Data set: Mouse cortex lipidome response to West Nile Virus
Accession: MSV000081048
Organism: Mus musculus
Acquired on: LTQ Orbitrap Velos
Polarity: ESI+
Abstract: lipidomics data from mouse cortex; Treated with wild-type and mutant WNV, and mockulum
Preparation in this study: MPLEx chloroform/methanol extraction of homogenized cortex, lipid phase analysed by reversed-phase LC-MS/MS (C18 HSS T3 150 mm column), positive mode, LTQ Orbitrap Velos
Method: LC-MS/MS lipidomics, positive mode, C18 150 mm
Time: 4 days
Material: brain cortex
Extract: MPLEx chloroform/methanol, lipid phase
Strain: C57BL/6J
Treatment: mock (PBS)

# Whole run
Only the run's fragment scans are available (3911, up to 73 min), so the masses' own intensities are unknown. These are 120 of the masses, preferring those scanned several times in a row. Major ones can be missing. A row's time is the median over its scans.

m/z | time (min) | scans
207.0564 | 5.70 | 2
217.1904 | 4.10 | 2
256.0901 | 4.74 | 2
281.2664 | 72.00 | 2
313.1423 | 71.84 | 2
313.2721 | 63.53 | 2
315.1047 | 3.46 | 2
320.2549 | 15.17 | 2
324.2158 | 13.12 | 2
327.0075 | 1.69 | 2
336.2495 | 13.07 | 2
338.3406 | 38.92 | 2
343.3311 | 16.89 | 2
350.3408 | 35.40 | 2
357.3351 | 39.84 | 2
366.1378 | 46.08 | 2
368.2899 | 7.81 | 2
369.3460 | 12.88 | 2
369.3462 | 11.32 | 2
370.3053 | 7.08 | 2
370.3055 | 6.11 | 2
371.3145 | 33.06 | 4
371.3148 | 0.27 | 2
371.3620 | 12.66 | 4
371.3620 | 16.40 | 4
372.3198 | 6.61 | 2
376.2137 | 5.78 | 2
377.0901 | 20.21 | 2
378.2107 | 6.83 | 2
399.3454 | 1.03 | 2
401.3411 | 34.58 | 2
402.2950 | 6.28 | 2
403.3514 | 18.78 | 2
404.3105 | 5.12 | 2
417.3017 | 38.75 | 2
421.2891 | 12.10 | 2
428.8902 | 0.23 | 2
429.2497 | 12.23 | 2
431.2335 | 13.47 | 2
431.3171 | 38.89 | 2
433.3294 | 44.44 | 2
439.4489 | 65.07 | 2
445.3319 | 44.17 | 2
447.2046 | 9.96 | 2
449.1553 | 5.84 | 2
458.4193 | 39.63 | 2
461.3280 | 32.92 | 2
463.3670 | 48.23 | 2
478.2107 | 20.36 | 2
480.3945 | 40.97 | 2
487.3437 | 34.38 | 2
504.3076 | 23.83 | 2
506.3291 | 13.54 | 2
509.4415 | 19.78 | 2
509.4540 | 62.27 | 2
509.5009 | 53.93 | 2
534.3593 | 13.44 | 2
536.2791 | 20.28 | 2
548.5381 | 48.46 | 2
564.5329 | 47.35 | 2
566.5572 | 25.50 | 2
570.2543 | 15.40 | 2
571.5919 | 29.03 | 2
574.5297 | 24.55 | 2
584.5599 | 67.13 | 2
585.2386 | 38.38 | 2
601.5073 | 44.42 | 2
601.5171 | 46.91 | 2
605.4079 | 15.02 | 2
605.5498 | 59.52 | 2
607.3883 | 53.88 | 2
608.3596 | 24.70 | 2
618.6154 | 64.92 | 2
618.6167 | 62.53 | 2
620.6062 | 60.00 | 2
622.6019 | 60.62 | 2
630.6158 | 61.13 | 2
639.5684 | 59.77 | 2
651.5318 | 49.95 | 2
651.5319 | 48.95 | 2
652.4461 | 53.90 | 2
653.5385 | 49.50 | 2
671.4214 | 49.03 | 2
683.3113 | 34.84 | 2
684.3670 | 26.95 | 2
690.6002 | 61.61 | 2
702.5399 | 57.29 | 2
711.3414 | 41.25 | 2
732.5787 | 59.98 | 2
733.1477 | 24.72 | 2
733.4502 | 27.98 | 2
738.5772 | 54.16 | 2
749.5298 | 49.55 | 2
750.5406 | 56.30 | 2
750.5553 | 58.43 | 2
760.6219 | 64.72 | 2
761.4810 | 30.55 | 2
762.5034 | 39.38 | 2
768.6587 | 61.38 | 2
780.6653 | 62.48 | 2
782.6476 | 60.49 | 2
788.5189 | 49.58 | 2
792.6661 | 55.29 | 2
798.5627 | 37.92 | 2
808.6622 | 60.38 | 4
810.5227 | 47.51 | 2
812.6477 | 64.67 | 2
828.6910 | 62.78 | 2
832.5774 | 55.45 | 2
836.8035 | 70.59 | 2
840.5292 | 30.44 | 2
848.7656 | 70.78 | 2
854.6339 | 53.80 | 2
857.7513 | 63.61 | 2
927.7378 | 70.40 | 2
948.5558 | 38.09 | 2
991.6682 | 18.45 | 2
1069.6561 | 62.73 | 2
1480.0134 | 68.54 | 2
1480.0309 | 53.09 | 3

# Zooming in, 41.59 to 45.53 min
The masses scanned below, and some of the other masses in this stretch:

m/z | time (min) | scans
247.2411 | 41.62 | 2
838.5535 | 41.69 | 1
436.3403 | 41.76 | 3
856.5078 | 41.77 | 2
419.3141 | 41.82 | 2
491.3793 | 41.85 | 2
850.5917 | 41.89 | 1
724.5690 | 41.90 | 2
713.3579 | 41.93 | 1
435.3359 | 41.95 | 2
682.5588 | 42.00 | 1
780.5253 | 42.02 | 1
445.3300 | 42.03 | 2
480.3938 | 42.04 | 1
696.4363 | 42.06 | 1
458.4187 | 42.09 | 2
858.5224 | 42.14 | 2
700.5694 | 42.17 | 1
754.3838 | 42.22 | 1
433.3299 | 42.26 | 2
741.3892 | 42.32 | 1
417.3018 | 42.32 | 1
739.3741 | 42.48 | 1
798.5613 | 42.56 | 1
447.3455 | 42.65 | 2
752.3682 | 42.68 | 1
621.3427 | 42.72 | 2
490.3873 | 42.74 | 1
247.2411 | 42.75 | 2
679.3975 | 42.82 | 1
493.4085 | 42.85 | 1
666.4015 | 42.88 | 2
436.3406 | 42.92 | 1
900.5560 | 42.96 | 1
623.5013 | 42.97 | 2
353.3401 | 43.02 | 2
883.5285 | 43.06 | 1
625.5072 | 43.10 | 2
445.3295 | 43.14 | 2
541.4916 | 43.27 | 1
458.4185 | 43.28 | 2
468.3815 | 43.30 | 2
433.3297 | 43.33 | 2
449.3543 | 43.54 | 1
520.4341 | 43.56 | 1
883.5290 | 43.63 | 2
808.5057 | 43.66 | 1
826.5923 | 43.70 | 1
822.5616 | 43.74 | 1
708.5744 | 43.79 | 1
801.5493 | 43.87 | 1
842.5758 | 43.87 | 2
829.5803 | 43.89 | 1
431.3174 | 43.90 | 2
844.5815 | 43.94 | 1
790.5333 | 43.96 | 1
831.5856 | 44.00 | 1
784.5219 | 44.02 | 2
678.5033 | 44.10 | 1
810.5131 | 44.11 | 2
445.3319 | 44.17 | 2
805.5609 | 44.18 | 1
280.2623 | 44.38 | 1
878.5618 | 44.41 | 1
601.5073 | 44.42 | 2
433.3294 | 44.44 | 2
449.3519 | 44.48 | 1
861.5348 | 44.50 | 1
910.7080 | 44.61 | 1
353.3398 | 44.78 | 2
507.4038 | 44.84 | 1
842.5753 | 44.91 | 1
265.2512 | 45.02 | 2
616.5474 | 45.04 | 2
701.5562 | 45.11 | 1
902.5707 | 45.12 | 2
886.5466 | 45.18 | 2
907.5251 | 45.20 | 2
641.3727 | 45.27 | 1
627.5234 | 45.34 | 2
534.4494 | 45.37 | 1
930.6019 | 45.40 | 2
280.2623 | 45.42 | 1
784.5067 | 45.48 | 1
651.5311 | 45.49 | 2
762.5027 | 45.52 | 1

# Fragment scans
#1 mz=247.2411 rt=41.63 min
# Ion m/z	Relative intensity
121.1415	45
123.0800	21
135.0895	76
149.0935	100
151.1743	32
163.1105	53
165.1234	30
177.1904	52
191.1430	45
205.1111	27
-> The ion is C18H31+. This scan alone may not settle the call. Some main peaks are unassigned, so the spectrum may be mixed.

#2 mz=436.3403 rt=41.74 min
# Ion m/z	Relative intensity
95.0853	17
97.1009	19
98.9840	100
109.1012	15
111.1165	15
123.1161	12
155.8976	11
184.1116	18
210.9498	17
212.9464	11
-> Ion formula probably C26H46NO4+. Another ion of the same compound would help confirm this. Some main peaks are unassigned, so the spectrum may be mixed.

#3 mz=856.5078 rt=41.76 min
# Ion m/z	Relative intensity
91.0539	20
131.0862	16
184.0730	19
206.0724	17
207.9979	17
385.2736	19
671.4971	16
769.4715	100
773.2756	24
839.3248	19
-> Ion formula probably C48H75NO10P+. (p = 0.56).
Peaks:
91.0539 = C7H7+
131.0862 = C10H11+
184.0730 = C5H15NO4P+
385.2736 = C25H37O3+

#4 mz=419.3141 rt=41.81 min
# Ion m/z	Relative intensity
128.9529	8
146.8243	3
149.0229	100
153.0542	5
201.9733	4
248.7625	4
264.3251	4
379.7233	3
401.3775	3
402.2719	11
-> Likely formula C26H42O4 ([M+H]+, ion C26H43O4+). (p = 0.74). Likely class: Benzene and substituted derivatives.
Peaks:
149.0229 = C8H5O3+
153.0542 = C8H9O3+
Chance of each structure for C26H42O4 [M+H]+:
Diisononyl phthalate, CC(C)CCCCCCOC(=O)c1ccccc1C(=O)OCCCCCCC(C)C 8%
Octyl decyl phthalate, CCCCCCCCCCOC(=O)c1ccccc1C(=O)OCCCCCCCC 5%
Dinonyl phthalate, CCCCCCCCCOC(=O)c1ccccc1C(=O)OCCCCCCCCC 3%
none of these 84%

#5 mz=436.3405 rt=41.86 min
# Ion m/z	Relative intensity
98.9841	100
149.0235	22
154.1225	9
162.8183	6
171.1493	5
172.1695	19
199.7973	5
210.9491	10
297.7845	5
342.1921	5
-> Ion formula probably C26H46NO4+. Another ion of the same compound would help confirm this.

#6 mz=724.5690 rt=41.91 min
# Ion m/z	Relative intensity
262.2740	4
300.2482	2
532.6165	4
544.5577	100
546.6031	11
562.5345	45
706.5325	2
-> A weak lead: HexCer 36:3;O2, C42H77NO8, [M+H]+. This scan alone may not settle the call. (p = 0.68).
Peaks:
562.5345 = C40H68N+

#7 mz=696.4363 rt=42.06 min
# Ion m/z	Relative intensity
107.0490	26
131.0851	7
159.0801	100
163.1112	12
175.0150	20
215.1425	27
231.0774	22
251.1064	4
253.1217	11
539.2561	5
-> Low-mass fragments fit 131.0851 C10H11+, 107.0490 C7H7O+. Candidate ion formulas, none certain: C41H63NO6P+, score 0.14.

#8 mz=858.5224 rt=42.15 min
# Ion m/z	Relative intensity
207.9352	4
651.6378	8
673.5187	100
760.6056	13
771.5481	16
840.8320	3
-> Likely formula C46H78NO10P ([M+Na]+, ion C46H78NNaO10P+). (p = 0.91) Likely class: Glycerophospholipids. This scan alone may not settle the call.

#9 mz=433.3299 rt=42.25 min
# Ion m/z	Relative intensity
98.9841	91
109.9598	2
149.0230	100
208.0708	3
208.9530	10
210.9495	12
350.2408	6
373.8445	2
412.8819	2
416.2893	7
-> Ion formula probably C27H45O4+.

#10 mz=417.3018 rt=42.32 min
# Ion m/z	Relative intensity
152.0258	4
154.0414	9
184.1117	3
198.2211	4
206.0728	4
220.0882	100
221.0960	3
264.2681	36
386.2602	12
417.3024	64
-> Neutral losses: CH5N to 386.2602. Candidate ion formulas, none certain: C26H42ClN2+, score 0.26.

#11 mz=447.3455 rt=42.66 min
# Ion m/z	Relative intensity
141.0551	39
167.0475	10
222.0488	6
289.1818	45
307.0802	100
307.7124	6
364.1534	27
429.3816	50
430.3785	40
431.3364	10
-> Ion formula probably C28H47O4+. Some main peaks are unassigned, so the spectrum may be mixed.

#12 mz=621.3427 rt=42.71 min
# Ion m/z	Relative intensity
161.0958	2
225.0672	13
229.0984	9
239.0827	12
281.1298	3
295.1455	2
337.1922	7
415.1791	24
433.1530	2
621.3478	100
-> Candidate ion formulas, none certain: C34H55O6P2+, score 0.18.

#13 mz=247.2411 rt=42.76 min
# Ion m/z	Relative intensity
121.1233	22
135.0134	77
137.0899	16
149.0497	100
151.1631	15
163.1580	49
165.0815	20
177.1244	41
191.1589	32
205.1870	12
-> The ion is C18H31+. This scan alone may not settle the call. Some main peaks are unassigned, so the spectrum may be mixed.

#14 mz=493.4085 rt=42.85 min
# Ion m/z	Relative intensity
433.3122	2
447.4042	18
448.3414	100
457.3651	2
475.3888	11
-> Neutral losses: CH2O2 to 447.4042. Candidate ion formulas, none certain: C28H53N4O3+, score 0.10.

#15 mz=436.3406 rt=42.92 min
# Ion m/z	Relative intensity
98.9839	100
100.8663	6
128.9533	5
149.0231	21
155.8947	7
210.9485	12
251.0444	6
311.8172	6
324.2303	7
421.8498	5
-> Ion formula probably C26H46NO4+. Some main peaks are unassigned, so the spectrum may be mixed.

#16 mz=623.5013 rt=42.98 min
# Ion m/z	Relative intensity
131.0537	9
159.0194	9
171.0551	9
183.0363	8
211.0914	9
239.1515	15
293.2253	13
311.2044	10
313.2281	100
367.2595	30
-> The ion is C41H67O4+. This scan alone may not settle the call. Some main peaks are unassigned, so the spectrum may be mixed.

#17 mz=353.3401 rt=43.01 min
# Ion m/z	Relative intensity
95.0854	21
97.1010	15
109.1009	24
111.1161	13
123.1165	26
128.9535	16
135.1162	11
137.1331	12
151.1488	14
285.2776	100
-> Likely formula C23H44O2 ([M+H]+, ion C23H45O2+). (p = 0.89).
Peaks:
95.0854 = C7H11+
97.1010 = C7H13+
109.1009 = C8H13+
111.1161 = C8H15+
123.1165 = C9H15+
135.1162 = C10H15+
137.1331 = C10H17+
151.1488 = C11H19+
285.2776 = C18H37O2+ (C5H8 lost)

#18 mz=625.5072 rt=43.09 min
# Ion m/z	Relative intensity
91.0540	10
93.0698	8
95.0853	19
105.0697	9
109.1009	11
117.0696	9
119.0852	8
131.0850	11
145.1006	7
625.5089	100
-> Low-mass fragments fit 145.1006 C11H13+, 131.0850 C10H11+, 119.0852 C9H11+, 117.0696 C9H9+, 109.1009 C8H13+, 105.0697 C8H9+, 95.0853 C7H11+, 93.0698 C7H9+, 91.0540 C7H7+. Often a marker: 91.0540 (benzyl or tropylium); isomers are possible.

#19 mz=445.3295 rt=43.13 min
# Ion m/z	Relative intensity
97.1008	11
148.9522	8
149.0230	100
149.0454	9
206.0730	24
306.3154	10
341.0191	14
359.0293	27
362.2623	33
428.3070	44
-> Low-mass fragments fit 97.1008 C7H13+.

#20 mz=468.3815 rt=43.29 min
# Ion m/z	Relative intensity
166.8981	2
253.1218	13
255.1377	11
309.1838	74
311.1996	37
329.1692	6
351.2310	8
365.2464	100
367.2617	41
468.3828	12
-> Candidate ion formulas, none certain: C31H50NO2+, score 0.22.

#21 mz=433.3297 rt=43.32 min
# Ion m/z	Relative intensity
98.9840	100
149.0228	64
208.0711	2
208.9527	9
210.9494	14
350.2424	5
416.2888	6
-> Ion formula probably C27H45O4+. Some main peaks are unassigned, so the spectrum may be mixed.

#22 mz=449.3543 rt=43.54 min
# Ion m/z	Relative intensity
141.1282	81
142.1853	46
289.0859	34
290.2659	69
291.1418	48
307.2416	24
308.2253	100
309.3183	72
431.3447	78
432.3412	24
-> Neutral losses: H2O to 431.3447.

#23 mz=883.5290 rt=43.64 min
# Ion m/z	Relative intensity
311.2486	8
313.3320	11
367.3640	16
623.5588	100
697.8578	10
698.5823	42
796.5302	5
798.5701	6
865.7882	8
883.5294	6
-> Probably PI 38:6, C47H79O13P, as [M+H]+. This scan alone may not settle the call. (p = 0.90).
Peaks:
623.5588 = C39H75O5+
698.5823 = C45H78O5+•
883.5294 = precursor

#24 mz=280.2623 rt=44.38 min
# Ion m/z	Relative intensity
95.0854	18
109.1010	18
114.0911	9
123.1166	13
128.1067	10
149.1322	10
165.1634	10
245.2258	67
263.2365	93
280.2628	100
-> Probably FA 18:2 amide, C18H33NO, as [M+H]+. (p = 0.70).
Peaks:
95.0854 = C7H11+
109.1010 = C8H13+
114.0911 = C6H12NO+
123.1166 = C9H15+
128.1067 = C7H14NO+
149.1322 = C11H17+
165.1634 = C12H21+
245.2258 = C18H29+ (H2O + NH3 lost)
263.2365 = C18H31O+ (NH3 lost)
280.2628 = precursor

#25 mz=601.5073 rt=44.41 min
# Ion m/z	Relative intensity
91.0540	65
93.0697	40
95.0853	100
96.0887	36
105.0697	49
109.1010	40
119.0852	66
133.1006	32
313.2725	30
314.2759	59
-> Low-mass fragments fit 133.1006 C10H13+, 119.0852 C9H11+, 109.1010 C8H13+, 105.0697 C8H9+, 95.0853 C7H11+, 93.0697 C7H9+, 91.0540 C7H7+. Often a marker: 91.0540 (benzyl or tropylium); isomers are possible.

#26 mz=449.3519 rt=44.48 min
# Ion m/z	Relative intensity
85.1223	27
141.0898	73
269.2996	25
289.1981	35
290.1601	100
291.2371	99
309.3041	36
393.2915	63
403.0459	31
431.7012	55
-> Neutral losses: C4H8 to 393.2915.

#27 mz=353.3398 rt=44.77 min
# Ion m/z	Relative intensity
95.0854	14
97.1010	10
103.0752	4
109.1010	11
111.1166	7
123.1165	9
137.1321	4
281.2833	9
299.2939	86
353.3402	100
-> Ion formula probably C23H45O2+. (p = 0.88).
Peaks:
95.0854 = C7H11+
97.1010 = C7H13+
103.0752 = C5H11O2+
109.1010 = C8H13+
111.1166 = C8H15+
123.1165 = C9H15+
137.1321 = C10H17+
281.2833 = C19H37O+ (C4H8O lost)
299.2939 = C19H39O2+ (C4H6 lost)
353.3402 = precursor

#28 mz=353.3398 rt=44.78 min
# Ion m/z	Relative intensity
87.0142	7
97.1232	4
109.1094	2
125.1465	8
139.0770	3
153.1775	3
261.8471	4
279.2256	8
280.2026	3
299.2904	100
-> Ion formula probably C23H45O2+. This scan alone may not settle the call.

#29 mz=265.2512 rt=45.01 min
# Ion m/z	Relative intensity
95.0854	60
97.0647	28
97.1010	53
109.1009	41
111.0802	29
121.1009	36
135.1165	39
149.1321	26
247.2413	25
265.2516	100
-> The ion is C18H33O+. (p = 1.00). Likely class: Fatty Acyls.
Peaks:
95.0854 = C7H11+
97.0647 = C6H9O+
97.1010 = C7H13+
109.1009 = C8H13+
111.0802 = C7H11O+
121.1009 = C9H13+
135.1165 = C10H15+
149.1321 = C11H17+
247.2413 = C18H31+ (H2O lost)
265.2516 = precursor

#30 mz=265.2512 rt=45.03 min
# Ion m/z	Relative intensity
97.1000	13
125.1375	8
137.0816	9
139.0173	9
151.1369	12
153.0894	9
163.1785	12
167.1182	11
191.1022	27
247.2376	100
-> The ion is C18H33O+. This scan alone may not settle the call.

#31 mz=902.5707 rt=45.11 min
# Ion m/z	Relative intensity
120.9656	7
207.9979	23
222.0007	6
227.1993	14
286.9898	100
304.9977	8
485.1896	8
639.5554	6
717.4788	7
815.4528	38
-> [M+NH4]+ of PI 38:5, C47H81O13P. Another ion of the same compound would help confirm this. (p = 0.91).
Peaks:
222.0007 = C2H9NO9P+
227.1993 = C14H27O2+
639.5554 = C39H75O6+

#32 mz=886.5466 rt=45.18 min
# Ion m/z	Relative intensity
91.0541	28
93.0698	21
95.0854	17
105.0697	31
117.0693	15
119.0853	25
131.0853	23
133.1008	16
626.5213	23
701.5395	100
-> Low-mass fragments fit 133.1008 C10H13+, 131.0853 C10H11+, 119.0853 C9H11+, 117.0693 C9H9+, 105.0697 C8H9+, 95.0854 C7H11+, 93.0698 C7H9+, 91.0541 C7H7+. Often a marker: 91.0541 (benzyl or tropylium); isomers are possible.

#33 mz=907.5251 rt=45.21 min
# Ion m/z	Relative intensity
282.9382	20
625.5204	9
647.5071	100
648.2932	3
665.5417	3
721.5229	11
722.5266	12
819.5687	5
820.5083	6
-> A weak lead: PI 38:5, C47H81O13P, [M+Na]+. (p = 0.56).
Peaks:
625.5204 = C41H69O4+
647.5071 = C36H71O9+

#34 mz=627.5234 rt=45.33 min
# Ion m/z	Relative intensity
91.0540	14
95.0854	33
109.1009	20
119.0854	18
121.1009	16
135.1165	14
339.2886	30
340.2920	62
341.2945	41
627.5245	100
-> Low-mass fragments fit 135.1165 C10H15+, 121.1009 C9H13+, 119.0854 C9H11+, 109.1009 C8H13+, 95.0854 C7H11+, 91.0540 C7H7+. Often a marker: 91.0540 (benzyl or tropylium); isomers are possible.

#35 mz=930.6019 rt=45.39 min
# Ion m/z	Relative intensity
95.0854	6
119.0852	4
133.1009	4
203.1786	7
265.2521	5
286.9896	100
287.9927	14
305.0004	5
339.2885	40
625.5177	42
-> A weak lead: PI 40:5, C49H85O13P, [M+NH4]+. (p = 0.53).
Peaks:
95.0854 = C7H11+
119.0852 = C9H11+
133.1009 = C10H13+
203.1786 = C15H23+
265.2521 = C18H33O+
339.2885 = C21H39O3+

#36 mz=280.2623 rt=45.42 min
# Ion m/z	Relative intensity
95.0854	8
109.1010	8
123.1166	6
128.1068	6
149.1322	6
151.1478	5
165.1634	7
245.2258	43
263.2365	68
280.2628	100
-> The ion is C18H34NO+. (p = 1.00). Likely class: Fatty Acyls.
Peaks:
95.0854 = C7H11+
109.1010 = C8H13+
123.1166 = C9H15+
128.1068 = C7H14NO+
149.1322 = C11H17+
151.1478 = C11H19+
165.1634 = C12H21+
245.2258 = C18H29+ (H2O + NH3 lost)
263.2365 = C18H31O+ (NH3 lost)
280.2628 = precursor

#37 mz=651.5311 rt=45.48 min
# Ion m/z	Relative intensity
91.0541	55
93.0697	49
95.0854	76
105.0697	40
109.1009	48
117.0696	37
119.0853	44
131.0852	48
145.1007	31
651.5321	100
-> Likely formula C43H72O5 ([M+H-H2O]+, ion C43H71O4+). (p = 0.95). Likely class: Glycerolipids.
Peaks:
91.0541 = C7H7+
93.0697 = C7H9+
95.0854 = C7H11+
105.0697 = C8H9+
109.1009 = C8H13+
117.0696 = C9H9+
119.0853 = C9H11+
131.0852 = C10H11+
145.1007 = C11H13+
651.5321 = precursor

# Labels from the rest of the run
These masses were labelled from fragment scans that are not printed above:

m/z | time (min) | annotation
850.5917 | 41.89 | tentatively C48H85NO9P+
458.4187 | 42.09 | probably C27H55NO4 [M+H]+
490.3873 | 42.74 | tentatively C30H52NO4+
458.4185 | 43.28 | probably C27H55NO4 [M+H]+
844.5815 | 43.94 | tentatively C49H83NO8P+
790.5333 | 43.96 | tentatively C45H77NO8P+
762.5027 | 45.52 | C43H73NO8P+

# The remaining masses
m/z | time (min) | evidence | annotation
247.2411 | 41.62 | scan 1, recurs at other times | probably C18H31+ (the spectrum may be mixed) (perhaps background, or a peak's tail)
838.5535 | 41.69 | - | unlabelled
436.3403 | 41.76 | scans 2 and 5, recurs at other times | tentatively C26H46NO4+ (the spectrum may be mixed) (perhaps background, or a peak's tail)
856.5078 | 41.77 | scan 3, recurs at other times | tentatively C48H75NO10P+ (perhaps background, or a peak's tail)
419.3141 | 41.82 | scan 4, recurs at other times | probably C26H42O4 [M+H]+ (perhaps background, or a peak's tail)
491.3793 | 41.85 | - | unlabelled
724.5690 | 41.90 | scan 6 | tentatively HexCer 36:3;O2, C42H77NO8 [M+H]+
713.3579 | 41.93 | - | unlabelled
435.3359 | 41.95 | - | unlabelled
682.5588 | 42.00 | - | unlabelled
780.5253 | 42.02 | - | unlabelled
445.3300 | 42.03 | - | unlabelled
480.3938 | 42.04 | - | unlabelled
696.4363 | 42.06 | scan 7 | unlabelled
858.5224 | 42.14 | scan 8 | probably C46H78NO10P [M+Na]+
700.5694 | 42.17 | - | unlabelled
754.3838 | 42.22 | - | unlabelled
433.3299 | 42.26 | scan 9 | tentatively C27H45O4+
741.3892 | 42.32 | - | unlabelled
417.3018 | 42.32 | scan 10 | unlabelled
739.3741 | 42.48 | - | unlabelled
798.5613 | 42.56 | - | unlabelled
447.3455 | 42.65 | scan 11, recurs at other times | tentatively C28H47O4+ (the spectrum may be mixed) (perhaps background, or a peak's tail)
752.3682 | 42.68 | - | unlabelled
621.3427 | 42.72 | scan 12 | unlabelled
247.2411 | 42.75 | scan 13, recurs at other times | probably C18H31+ (the spectrum may be mixed) (perhaps background, or a peak's tail)
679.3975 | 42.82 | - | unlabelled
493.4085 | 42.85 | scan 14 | unlabelled
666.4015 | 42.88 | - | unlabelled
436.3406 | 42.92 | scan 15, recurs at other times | tentatively C26H46NO4+ (the spectrum may be mixed) (perhaps background, or a peak's tail)
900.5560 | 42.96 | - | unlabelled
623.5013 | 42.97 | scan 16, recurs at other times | probably C41H67O4+ (the spectrum may be mixed) (perhaps background, or a peak's tail)
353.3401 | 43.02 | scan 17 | probably C23H44O2 [M+H]+
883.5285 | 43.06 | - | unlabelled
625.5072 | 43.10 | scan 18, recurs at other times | unlabelled (perhaps background, or a peak's tail)
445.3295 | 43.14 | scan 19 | unlabelled
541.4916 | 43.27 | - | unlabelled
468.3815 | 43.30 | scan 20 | unlabelled
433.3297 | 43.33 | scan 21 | tentatively C27H45O4+ (the spectrum may be mixed)
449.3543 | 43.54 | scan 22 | unlabelled
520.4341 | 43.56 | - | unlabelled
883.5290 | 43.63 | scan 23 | likely PI 38:6, C47H79O13P [M+H]+
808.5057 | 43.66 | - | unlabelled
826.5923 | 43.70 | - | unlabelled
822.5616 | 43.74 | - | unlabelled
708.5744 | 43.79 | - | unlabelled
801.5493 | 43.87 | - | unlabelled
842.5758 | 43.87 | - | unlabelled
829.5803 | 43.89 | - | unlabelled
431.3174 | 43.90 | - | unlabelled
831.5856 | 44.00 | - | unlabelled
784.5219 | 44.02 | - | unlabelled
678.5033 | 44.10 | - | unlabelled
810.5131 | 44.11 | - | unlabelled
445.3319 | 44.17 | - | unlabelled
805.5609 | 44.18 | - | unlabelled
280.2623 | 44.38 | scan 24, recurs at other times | likely FA 18:2 amide, C18H33NO [M+H]+ (perhaps background, or a peak's tail)
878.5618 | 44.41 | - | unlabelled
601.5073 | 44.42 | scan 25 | unlabelled
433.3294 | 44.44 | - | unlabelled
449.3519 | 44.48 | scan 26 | unlabelled
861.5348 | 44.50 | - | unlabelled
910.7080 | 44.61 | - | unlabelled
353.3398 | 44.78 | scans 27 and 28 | tentatively C23H45O2+
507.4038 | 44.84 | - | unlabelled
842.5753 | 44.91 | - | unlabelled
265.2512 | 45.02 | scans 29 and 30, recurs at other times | C18H33O+ (perhaps background, or a peak's tail)
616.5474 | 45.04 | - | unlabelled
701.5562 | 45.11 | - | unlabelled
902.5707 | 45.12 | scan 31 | likely PI 38:5, C47H81O13P [M+NH4]+
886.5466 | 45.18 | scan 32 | unlabelled
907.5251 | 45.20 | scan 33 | tentatively PI 38:5, C47H81O13P [M+Na]+
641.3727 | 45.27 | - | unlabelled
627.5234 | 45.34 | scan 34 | unlabelled
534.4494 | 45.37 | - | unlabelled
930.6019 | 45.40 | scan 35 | tentatively PI 40:5, C49H85O13P [M+NH4]+
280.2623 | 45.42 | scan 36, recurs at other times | C18H34NO+ (perhaps background, or a peak's tail)
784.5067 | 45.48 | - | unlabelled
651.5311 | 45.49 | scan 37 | probably C43H72O5 [M+H-H2O]+